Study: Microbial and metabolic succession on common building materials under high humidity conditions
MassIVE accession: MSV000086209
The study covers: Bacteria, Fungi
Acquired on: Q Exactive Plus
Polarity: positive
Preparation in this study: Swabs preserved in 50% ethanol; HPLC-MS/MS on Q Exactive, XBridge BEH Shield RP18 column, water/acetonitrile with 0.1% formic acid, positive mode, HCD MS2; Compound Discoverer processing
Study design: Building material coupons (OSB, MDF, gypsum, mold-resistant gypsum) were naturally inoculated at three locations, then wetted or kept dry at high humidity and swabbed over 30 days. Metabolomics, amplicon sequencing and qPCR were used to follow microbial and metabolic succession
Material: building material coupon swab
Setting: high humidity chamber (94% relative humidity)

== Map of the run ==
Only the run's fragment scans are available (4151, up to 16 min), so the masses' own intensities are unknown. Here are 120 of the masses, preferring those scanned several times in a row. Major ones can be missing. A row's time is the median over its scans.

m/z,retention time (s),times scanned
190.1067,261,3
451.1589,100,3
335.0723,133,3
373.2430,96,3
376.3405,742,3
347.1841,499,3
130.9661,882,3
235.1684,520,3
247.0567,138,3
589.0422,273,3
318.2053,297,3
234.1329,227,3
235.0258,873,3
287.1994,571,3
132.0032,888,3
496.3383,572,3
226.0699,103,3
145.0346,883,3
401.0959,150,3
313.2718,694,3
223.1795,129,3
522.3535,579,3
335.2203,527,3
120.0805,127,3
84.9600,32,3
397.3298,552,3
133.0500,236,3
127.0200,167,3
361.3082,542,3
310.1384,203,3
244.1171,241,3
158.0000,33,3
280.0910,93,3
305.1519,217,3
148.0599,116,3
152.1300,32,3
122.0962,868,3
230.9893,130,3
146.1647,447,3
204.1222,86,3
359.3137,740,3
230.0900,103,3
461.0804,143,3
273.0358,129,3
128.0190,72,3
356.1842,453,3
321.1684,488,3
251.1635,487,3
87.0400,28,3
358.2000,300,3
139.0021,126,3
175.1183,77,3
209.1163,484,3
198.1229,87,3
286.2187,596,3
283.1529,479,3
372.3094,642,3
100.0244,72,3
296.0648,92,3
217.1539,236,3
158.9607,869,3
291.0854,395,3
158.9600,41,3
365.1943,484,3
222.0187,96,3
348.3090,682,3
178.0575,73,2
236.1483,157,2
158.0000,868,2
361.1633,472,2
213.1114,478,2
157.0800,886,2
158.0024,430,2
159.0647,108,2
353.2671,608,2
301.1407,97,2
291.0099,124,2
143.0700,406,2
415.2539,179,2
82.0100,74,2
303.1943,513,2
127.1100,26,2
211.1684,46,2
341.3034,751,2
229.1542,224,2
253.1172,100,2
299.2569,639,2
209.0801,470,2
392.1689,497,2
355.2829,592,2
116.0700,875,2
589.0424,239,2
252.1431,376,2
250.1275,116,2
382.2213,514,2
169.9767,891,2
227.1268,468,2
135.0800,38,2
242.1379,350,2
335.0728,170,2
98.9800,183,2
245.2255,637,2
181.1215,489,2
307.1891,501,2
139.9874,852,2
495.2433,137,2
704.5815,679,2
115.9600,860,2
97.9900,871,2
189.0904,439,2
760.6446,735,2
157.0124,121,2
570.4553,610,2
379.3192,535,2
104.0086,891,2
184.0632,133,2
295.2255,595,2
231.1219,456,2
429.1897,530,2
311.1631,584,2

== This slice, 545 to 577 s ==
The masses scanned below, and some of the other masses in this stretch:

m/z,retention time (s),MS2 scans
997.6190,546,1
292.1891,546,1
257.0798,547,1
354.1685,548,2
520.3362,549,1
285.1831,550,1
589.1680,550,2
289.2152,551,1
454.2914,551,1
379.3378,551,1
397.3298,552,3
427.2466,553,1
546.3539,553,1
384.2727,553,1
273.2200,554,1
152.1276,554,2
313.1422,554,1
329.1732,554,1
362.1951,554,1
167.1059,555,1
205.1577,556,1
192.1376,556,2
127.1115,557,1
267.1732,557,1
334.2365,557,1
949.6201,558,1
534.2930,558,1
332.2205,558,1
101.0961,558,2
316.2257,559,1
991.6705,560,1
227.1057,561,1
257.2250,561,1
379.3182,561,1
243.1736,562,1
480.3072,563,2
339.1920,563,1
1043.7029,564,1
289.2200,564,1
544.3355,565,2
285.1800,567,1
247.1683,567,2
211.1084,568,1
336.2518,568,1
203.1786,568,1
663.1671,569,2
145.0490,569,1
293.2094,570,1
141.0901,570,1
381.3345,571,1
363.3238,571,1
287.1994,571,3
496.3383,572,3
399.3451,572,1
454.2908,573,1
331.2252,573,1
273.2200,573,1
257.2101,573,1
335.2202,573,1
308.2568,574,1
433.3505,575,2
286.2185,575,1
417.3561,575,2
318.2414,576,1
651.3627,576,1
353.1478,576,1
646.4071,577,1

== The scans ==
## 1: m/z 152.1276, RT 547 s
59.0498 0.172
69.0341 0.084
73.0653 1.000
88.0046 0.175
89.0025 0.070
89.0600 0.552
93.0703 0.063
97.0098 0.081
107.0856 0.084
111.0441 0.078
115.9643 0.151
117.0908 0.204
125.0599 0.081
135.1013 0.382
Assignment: Likely 2-(2-Ethoxyethoxy)ethanol, CCOCCOCCO (C6H14O3, [M+NH4]+). Estimated probability 0.76.
Peak assignments: 59.0498 C3H7O+; 69.0341 C4H5O+; 73.0653 C4H9O+ (*CCOCC); 89.0600 C4H9O2+; 117.0908 C6H13O2+ (H2O + NH3 lost); 135.1013 C6H15O3+ (NH3 lost)
Ranked candidates for C6H14O3 [M+NH4]+: 2-(2-Ethoxyethoxy)ethanol, CCOCCOCCO 76%; something else 24%

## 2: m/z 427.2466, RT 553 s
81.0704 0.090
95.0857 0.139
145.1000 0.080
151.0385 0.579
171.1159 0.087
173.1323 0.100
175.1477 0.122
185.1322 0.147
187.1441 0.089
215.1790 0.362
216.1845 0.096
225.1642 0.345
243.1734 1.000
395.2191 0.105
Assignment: Composition C26H35O5+; not identified further. Estimated probability 0.99.
Peak assignments: 81.0704 C6H9+; 95.0857 C7H11+; 151.0385 C8H7O3+; 171.1159 C13H15+; 173.1323 C13H17+; 175.1477 C13H19+; 185.1322 C14H17+; 215.1790 C16H23+; 225.1642 C17H21+; 243.1734 C17H23O+

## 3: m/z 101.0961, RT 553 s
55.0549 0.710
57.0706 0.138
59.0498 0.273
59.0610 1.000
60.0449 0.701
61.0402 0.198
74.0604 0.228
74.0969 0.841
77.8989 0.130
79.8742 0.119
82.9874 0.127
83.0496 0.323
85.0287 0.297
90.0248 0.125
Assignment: C6H13O+; most likely C6H12O as [M+H]+. No structure assigned. Some main peaks are unassigned, so the spectrum may be mixed.

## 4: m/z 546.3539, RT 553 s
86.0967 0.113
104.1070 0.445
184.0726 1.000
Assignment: Fragments are those of a lysophosphatidylcholine. Mass fits LPC 20:3, C28H52NO7P, as [M+H]+. The chain is known only by its carbons and double bonds.
Peak assignments: 86.0967 C5H12N+; 104.1070 C5H14NO+; 184.0726 C5H15NO4P+

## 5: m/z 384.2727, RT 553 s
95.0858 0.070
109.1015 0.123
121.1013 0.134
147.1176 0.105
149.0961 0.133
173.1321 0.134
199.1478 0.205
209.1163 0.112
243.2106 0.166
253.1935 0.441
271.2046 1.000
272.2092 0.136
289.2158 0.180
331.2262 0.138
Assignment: C21H38NO5+; most likely C21H34O5 as [M+NH4]+. No structure assigned. Estimated probability 0.96. Likely class: Prenol lipids.
Peak assignments: 95.0858 C7H11+; 109.1015 C8H13+; 121.1013 C9H13+; 147.1176 C11H15+; 149.0961 C10H13O+; 173.1321 C13H17+; 199.1478 C15H19+; 209.1163 C12H17O3+; 243.2106 C18H27+; 271.2046 C19H27O+; 289.2158 C19H29O2+; 331.2262 C21H31O3+ (2 H2O + NH3 lost)
Ranked candidates for C21H34O5 [M+NH4]+: COC(=O)C1(C)CCCC2(C)C1CCC1(O)C2CC(O)C2(C(C)C)OC12 9%; COC(=O)C1(C)CCCC2(C)C1CCC1(O)C2CC2OC2(C(C)C)C1O 7%; COC(=O)C1(C)CCCC2(C)C1CC(O)C13OC1C(O)(C(C)C)CCC23 3%; something else 81%

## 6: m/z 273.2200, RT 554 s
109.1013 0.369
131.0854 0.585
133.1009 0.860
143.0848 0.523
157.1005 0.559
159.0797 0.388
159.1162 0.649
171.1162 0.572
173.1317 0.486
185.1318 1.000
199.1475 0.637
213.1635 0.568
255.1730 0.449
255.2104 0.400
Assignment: Composition C19H29O+; not identified further. Estimated probability 1.00. Likely class: Prenol lipids.
Peak assignments: 109.1013 C8H13+; 131.0854 C10H11+; 133.1009 C10H13+; 143.0848 C11H11+; 157.1005 C12H13+; 159.0797 C11H11O+; 159.1162 C12H15+; 171.1162 C13H15+; 173.1317 C13H17+; 185.1318 C14H17+ (C5H12O lost); 199.1475 C15H19+ (C4H10O lost); 213.1635 C16H21+ (C3H8O lost); 255.2104 C19H27+ (H2O lost)

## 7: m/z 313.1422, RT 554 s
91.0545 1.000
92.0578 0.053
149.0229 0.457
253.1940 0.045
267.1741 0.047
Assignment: [M+H]+ of C19H20O4; a weak lead is Benzyl butyl phthalate, CCCCOC(=O)c1ccccc1C(=O)OCc1ccccc1 or something close to it. Estimated probability 0.52. Likely class: Benzene and substituted derivatives.
Peak assignments: 91.0545 C7H7+; 149.0229 C8H5O3+

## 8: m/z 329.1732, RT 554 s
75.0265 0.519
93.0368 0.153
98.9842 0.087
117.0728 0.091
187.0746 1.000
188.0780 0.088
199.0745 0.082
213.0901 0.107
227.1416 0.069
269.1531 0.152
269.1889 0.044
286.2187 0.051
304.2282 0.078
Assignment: Best ion formula, uncertain: C20H25O4+. Estimated probability 0.90.
Peak assignments: 187.0746 C12H11O2+; 199.0745 C13H11O2+; 213.0901 C14H13O2+; 269.1531 C18H21O2+ (C2H4O2 lost)

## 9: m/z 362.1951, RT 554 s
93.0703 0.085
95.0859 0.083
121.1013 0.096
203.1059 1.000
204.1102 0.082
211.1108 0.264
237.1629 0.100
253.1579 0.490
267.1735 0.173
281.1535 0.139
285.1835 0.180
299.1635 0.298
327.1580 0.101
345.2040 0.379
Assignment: C20H28NO5+; most likely C20H24O5 as [M+NH4]+. No structure assigned. Estimated probability 0.98.
Peak assignments: 93.0703 C7H9+; 95.0859 C7H11+; 121.1013 C9H13+; 203.1059 C13H15O2+; 211.1108 C15H15O+; 237.1629 C18H21+; 253.1579 C18H21O+; 267.1735 C19H23O+ (CH5NO4 lost); 281.1535 C19H21O2+; 285.1835 C19H25O2+ (CH3NO3 lost); 299.1635 C19H23O3+ (CH5NO2 lost); 327.1580 C20H23O4+ (H2O + NH3 lost)

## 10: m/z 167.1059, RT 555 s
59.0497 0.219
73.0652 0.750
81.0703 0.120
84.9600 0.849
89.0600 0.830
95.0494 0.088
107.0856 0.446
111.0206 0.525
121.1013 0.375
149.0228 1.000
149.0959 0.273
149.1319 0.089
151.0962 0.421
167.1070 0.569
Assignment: Best ion formula, uncertain: C10H15O2+. Estimated probability 0.90.
Peak assignments: 59.0497 C3H7O+; 73.0652 C4H9O+ (C6H6O lost); 81.0703 C6H9+ (C4H6O2 lost); 95.0494 C6H7O+ (C4H8O lost); 107.0856 C8H11+ (C2H4O2 lost); 121.1013 C9H13+ (CH2O2 lost); 149.0959 C10H13O+ (H2O lost); 167.1070 C10H15O2+ (precursor)

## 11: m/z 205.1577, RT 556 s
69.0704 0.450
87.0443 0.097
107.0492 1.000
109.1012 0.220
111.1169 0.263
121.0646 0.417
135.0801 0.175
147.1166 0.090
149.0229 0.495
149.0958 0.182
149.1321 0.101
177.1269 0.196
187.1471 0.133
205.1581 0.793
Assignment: Composition C14H21O+; not identified further. Estimated probability 1.00.
Peak assignments: 69.0704 C5H9+; 107.0492 C7H7O+ (C7H14 lost); 109.1012 C8H13+ (C6H8O lost); 111.1169 C8H15+ (C6H6O lost); 121.0646 C8H9O+ (C6H12 lost); 135.0801 C9H11O+ (C5H10 lost); 147.1166 C11H15+ (C3H6O lost); 149.0958 C10H13O+ (C4H8 lost); 149.1321 C11H17+ (C3H4O lost); 177.1269 C12H17O+ (C2H4 lost); 187.1471 C14H19+ (H2O lost); 205.1581 C14H21O+ (precursor)

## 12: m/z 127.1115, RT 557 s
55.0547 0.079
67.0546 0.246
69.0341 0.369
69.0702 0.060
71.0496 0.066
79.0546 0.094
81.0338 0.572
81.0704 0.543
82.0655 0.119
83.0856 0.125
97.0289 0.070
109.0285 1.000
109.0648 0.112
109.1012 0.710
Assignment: C8H15O+; most likely C8H14O as [M+H]+. No structure assigned. This scan alone may not settle the call. Estimated probability 0.88.
Peak assignments: 55.0547 C4H7+ (C4H8O lost); 67.0546 C5H7+ (C3H8O lost); 69.0341 C4H5O+ (C4H10 lost); 69.0702 C5H9+ (C3H6O lost); 71.0496 C4H7O+ (C4H8 lost); 79.0546 C6H7+; 81.0704 C6H9+ (C2H6O lost); 83.0856 C6H11+ (C2H4O lost); 109.1012 C8H13+ (H2O lost)

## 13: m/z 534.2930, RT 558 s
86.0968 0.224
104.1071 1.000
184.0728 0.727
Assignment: Tentatively the lipid LPC 16:0 (C24H50NO7P, [M+K]+). Estimated probability 0.55.
Peak assignments: 86.0968 C5H12N+; 104.1071 C5H14NO+

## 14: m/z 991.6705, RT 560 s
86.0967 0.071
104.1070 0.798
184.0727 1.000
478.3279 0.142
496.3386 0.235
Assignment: Appears at about the same time as scan 13, and together they fit one molecule, C24H50NO7P, as [M+K]+ there and [2M+H]+ here. The ion is then C48H101N2O14P2+.
Peak assignments: 86.0967 C5H12N+; 104.1070 C5H14NO+; 184.0727 C5H15NO4P+; 478.3279 C24H49NO6P+; 496.3386 C24H51NO7P+

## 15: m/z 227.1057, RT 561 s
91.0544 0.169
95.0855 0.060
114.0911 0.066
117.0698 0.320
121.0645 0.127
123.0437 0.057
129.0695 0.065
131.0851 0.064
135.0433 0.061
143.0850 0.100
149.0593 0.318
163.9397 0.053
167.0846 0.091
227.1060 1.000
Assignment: Composition C15H15O2+; not identified further. Estimated probability 1.00.
Peak assignments: 91.0544 C7H7+; 95.0855 C7H11+; 117.0698 C9H9+; 121.0645 C8H9O+; 123.0437 C7H7O2+; 129.0695 C10H9+ (C5H6O2 lost); 131.0851 C10H11+ (C5H4O2 lost); 135.0433 C8H7O2+ (C7H8 lost); 143.0850 C11H11+ (C4H4O2 lost); 149.0593 C9H9O2+ (C6H6 lost); 167.0846 C13H11+ (C2H4O2 lost); 227.1060 C15H15O2+ (precursor)

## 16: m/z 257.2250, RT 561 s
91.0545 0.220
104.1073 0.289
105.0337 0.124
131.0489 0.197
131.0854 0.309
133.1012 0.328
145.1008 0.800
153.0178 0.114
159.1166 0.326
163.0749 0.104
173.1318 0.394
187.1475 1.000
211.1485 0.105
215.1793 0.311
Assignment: Composition C19H29+; not identified further. Estimated probability 0.98.
Peak assignments: 91.0545 C7H7+; 131.0854 C10H11+; 133.1012 C10H13+; 145.1008 C11H13+; 159.1166 C12H15+ (C7H14 lost); 173.1318 C13H17+ (C6H12 lost); 187.1475 C14H19+ (C5H10 lost); 215.1793 C16H23+ (C3H6 lost)

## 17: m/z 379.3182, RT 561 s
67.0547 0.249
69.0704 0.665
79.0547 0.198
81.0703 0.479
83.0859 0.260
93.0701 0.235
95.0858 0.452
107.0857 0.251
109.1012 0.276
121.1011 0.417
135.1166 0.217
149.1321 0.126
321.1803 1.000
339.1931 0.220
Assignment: Best ion formula, uncertain: C24H43O3+. Another ion of the same compound would help confirm this. Estimated probability 0.59.
Peak assignments: 67.0547 C5H7+; 69.0704 C5H9+; 79.0547 C6H7+; 81.0703 C6H9+; 83.0859 C6H11+; 93.0701 C7H9+; 95.0858 C7H11+; 107.0857 C8H11+; 109.1012 C8H13+; 121.1011 C9H13+; 135.1166 C10H15+; 149.1321 C11H17+

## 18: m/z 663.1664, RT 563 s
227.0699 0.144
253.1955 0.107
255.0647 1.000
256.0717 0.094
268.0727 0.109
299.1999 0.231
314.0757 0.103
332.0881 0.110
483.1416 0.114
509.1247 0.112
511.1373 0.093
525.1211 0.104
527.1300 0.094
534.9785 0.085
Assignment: Best ion formula, uncertain: C34H31O14+. Estimated probability 0.70.
Peak assignments: 227.0699 C14H11O3+; 255.0647 C15H11O4+; 268.0727 C16H12O4+•; 332.0881 C17H16O7+•; 483.1416 C29H23O7+; 509.1247 C30H21O8+; 511.1373 C30H23O8+; 525.1211 C23H25O14+
Ranked candidates for C34H30O14 [M+H]+: Viriditoxin, COC(=O)CC1Cc2cc3c(-c4c(OC)cc(O)c5c(O)c6c(cc45)CC(CC(=O)OC)OC6=O)c(OC)cc(O)c3c(O)c2C(=O)O1 22%; something else 78%

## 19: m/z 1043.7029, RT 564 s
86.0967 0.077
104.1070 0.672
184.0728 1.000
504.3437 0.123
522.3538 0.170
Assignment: Composition C52H105N2O14P2+; not identified further. Estimated probability 0.99. Likely class: Glycerophospholipids.
Peak assignments: 86.0967 C5H12N+; 104.1070 C5H14NO+; 184.0728 C5H15NO4P+; 504.3437 C26H51NO6P+

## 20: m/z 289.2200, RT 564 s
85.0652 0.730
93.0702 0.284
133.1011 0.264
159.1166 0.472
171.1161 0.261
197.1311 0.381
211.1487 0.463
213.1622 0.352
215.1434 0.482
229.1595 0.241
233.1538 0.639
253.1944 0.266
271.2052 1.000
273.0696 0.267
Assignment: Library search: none. No formula scored well. Small ions: 85.0652 C5H9O+.

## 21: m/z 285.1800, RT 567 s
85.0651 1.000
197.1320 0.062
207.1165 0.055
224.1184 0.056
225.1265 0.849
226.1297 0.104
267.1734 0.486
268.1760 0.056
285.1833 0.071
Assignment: Best ion formula, uncertain: C14H25N2O4+.

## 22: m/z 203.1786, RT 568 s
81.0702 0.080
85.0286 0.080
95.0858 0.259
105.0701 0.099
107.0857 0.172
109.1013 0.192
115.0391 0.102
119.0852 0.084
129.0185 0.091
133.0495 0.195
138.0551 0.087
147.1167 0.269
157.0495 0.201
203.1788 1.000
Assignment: Composition C15H23+; not identified further. Estimated probability 0.92.
Peak assignments: 81.0702 C6H9+; 95.0858 C7H11+; 105.0701 C8H9+ (C7H14 lost); 107.0857 C8H11+ (C7H12 lost); 109.1013 C8H13+ (C7H10 lost); 119.0852 C9H11+ (C6H12 lost); 147.1167 C11H15+ (C4H8 lost); 203.1788 C15H23+ (precursor)

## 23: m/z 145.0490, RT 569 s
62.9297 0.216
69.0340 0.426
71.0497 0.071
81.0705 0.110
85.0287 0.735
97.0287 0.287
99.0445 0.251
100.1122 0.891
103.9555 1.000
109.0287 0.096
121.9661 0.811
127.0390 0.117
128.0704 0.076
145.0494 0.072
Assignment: Composition C6H9O4+; not identified further. Some main peaks are unassigned, so the spectrum may be mixed.

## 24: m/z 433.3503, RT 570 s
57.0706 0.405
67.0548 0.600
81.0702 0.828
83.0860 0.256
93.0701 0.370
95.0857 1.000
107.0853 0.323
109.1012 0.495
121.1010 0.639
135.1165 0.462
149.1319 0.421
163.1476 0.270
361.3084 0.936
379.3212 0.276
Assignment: C24H49O6+; most likely C24H48O6 as [M+H]+. No structure assigned. Estimated probability 0.76.
Peak assignments: 57.0706 C4H9+; 67.0548 C5H7+; 81.0702 C6H9+; 83.0860 C6H11+; 93.0701 C7H9+; 95.0857 C7H11+; 107.0853 C8H11+; 109.1012 C8H13+; 121.1010 C9H13+; 135.1165 C10H15+; 149.1319 C11H17+; 163.1476 C12H19+; 361.3084 C24H41O2+; 379.3212 C24H43O3+ (3 H2O lost)
Ranked candidates for C24H48O6 [M+H]+: CCCCCCCC(O)C(O)CCC(O)C(O)CCCCCCCCCCC(=O)O (in silico) 6%; Tetrasclerol F, CCCCCCCCCC(O)C(O)CCC(O)C(O)CCCCCCCCC(=O)O 4%; something else 90%

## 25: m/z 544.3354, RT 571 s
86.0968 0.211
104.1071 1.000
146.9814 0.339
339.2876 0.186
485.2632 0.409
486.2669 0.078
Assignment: [M+Na]+ of LPC 18:1, C26H52NO7P; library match, given at the level the spectrum supports.
Peak assignments: 86.0968 C5H12N+; 104.1071 C5H14NO+; 146.9814 C2H5NaO4P+; 485.2632 C23H43NaO7P+ (C3H9N lost)

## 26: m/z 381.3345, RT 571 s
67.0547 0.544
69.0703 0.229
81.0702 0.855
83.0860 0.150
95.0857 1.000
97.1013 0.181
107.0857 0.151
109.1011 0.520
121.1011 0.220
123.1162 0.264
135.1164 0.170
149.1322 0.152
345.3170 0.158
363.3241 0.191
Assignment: Composition C24H45O3+; not identified further. Estimated probability 0.99. Likely class: Fatty Acyls.
Peak assignments: 67.0547 C5H7+; 69.0703 C5H9+; 81.0702 C6H9+; 83.0860 C6H11+; 95.0857 C7H11+; 97.1013 C7H13+; 107.0857 C8H11+; 109.1011 C8H13+; 121.1011 C9H13+; 123.1162 C9H15+; 135.1164 C10H15+; 149.1322 C11H17+; 363.3241 C24H43O2+ (H2O lost)

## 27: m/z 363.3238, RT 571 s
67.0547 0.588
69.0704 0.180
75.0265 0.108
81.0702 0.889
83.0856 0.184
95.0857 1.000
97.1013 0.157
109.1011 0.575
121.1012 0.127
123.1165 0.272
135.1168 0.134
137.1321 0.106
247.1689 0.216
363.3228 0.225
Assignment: Composition C24H43O2+; not identified further. Estimated probability 1.00. Likely class: Fatty Acyls.
Peak assignments: 67.0547 C5H7+; 69.0704 C5H9+; 81.0702 C6H9+; 83.0856 C6H11+; 95.0857 C7H11+; 97.1013 C7H13+; 109.1011 C8H13+; 121.1012 C9H13+; 123.1165 C9H15+; 135.1168 C10H15+; 137.1321 C10H17+; 363.3228 C24H43O2+ (precursor)

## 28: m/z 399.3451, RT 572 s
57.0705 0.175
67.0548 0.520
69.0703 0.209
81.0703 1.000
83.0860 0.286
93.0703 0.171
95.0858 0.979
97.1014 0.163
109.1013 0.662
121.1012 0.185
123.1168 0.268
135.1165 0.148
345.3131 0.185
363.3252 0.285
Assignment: Level 3: related to FA 18:1;O2, with +C6H12 (+84.0939 Da). Likely C24H46O4, observed as [M+H]+. Likely change: C6H12 more (longer chain). The formula is firmer than the structure.
Peak assignments: 57.0705 C4H9+; 67.0548 C5H7+; 69.0703 C5H9+; 81.0703 C6H9+; 83.0860 C6H11+; 93.0703 C7H9+; 95.0858 C7H11+; 97.1014 C7H13+; 109.1013 C8H13+; 121.1012 C9H13+; 123.1168 C9H15+; 135.1165 C10H15+; 363.3252 C24H43O2+ (2 H2O lost)

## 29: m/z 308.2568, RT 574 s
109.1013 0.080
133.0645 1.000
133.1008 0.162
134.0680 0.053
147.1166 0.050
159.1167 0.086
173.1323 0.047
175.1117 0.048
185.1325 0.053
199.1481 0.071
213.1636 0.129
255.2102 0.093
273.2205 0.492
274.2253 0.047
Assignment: C19H34NO2+; most likely C19H30O2 as [M+NH4]+. No structure assigned. Estimated probability 0.94.
Peak assignments: 109.1013 C8H13+; 133.0645 C9H9O+; 133.1008 C10H13+; 147.1166 C11H15+; 159.1167 C12H15+; 213.1636 C16H21+; 255.2102 C19H27+ (2 H2O + NH3 lost); 273.2205 C19H29O+ (H2O + NH3 lost)

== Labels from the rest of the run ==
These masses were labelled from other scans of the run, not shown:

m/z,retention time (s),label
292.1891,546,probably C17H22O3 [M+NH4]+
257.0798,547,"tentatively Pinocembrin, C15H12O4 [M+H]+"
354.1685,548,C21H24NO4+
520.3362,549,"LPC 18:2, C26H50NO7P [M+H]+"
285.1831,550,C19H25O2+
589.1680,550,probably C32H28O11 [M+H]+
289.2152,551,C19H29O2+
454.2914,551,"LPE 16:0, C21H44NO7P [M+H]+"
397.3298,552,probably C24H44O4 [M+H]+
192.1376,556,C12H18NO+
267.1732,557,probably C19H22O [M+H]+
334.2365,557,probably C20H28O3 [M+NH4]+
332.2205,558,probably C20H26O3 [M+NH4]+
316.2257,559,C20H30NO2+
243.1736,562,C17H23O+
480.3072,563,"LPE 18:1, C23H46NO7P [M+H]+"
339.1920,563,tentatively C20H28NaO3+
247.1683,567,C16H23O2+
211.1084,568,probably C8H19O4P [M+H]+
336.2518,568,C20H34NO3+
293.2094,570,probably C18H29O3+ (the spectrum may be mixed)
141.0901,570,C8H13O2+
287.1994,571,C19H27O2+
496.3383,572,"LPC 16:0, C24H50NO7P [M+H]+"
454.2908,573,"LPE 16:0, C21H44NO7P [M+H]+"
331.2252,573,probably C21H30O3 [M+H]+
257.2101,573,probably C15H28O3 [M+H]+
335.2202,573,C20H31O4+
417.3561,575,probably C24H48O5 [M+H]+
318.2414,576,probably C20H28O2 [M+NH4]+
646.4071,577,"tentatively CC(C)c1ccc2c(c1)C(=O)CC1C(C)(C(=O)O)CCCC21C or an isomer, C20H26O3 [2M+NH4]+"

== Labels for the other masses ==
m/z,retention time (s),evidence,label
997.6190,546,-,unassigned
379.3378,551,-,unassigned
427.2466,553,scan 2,C26H35O5+
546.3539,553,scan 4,"LPC 20:3, C28H52NO7P [M+H]+"
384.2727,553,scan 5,probably C21H34O5 [M+NH4]+
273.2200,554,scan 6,C19H29O+
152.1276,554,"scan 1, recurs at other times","likely 2-(2-Ethoxyethoxy)ethanol, C6H14O3 [M+NH4]+, usually a lab contaminant (perhaps background, or a peak's tail)"
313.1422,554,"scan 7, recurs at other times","tentatively Benzyl butyl phthalate or an isomer, C19H20O4 [M+H]+, usually a lab contaminant (perhaps background, or a peak's tail)"
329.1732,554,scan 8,tentatively C20H25O4+
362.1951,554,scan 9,probably C20H24O5 [M+NH4]+
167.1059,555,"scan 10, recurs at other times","tentatively C10H15O2+ (perhaps background, or a peak's tail)"
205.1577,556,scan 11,C14H21O+
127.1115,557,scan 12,probably C8H14O [M+H]+
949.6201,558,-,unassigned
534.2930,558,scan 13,"tentatively LPC 16:0, C24H50NO7P [M+K]+"
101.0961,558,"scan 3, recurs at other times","probably C6H12O [M+H]+ (the spectrum may be mixed) (perhaps background, or a peak's tail)"
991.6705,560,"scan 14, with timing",probably [2M+H]+ of the molecule that gives 534.2930 (tentatively LPC 16:0)
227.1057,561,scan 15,C15H15O2+
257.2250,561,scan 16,C19H29+
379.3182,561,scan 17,tentatively C24H43O3+
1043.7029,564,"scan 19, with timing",probably [2M+H]+ of the molecule that gives 544.3355 (putatively LPC 18:1)
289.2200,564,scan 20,unassigned
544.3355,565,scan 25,"putatively LPC 18:1, C26H52NO7P [M+Na]+"
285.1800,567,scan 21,tentatively C14H25N2O4+
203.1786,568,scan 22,C15H23+
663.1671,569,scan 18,tentatively C34H31O14+
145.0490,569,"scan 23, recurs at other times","probably C6H9O4+ (the spectrum may be mixed) (perhaps background, or a peak's tail)"
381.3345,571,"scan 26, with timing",probably [M+H-2H2O]+ of the molecule that gives 417.3561 (C24H48O5)
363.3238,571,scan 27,C24H43O2+
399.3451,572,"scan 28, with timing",probably [M+H-H2O]+ of the molecule that gives 417.3561 (C24H48O5)
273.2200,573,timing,probably [M+H-H2O]+ of the molecule that gives 308.2568 (C19H30O2)
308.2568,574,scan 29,probably C19H30O2 [M+NH4]+
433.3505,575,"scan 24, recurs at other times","probably C24H48O6 [M+H]+ (perhaps background, or a peak's tail)"
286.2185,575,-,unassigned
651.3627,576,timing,probably [2M+Na]+ of the molecule that gives 646.4071 (tentatively CC(C)c1ccc2c(c1)C(=O)CC1C(C)(C(=O)O)CCCC21C or an isomer)
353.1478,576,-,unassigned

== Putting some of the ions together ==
- At 558 s, 2 masses probably come from one molecule, tentatively LPC 16:0 (C24H50NO7P): 534.2930 [M+K]+ and 991.6705 [2M+H]+.
- At 565 s, 2 masses probably come from one molecule, putatively LPC 18:1 (C26H52NO7P): 544.3355 [M+Na]+ and 1043.7029 [2M+H]+.
- At 574 s, 2 masses probably come from one molecule, C19H30O2: 308.2568 [M+NH4]+ and 273.2200 [M+H-H2O]+.
- At 575 s, 3 masses probably come from one molecule, C24H48O5: 417.3561 [M+H]+, 399.3451 [M+H-H2O]+ and 381.3345 [M+H-2H2O]+.
- At 577 s, 2 masses probably come from one molecule, tentatively CC(C)c1ccc2c(c1)C(=O)CC1C(C)(C(=O)O)CCCC21C or an isomer (C20H26O3): 646.4071 [2M+NH4]+ and 651.3627 [2M+Na]+.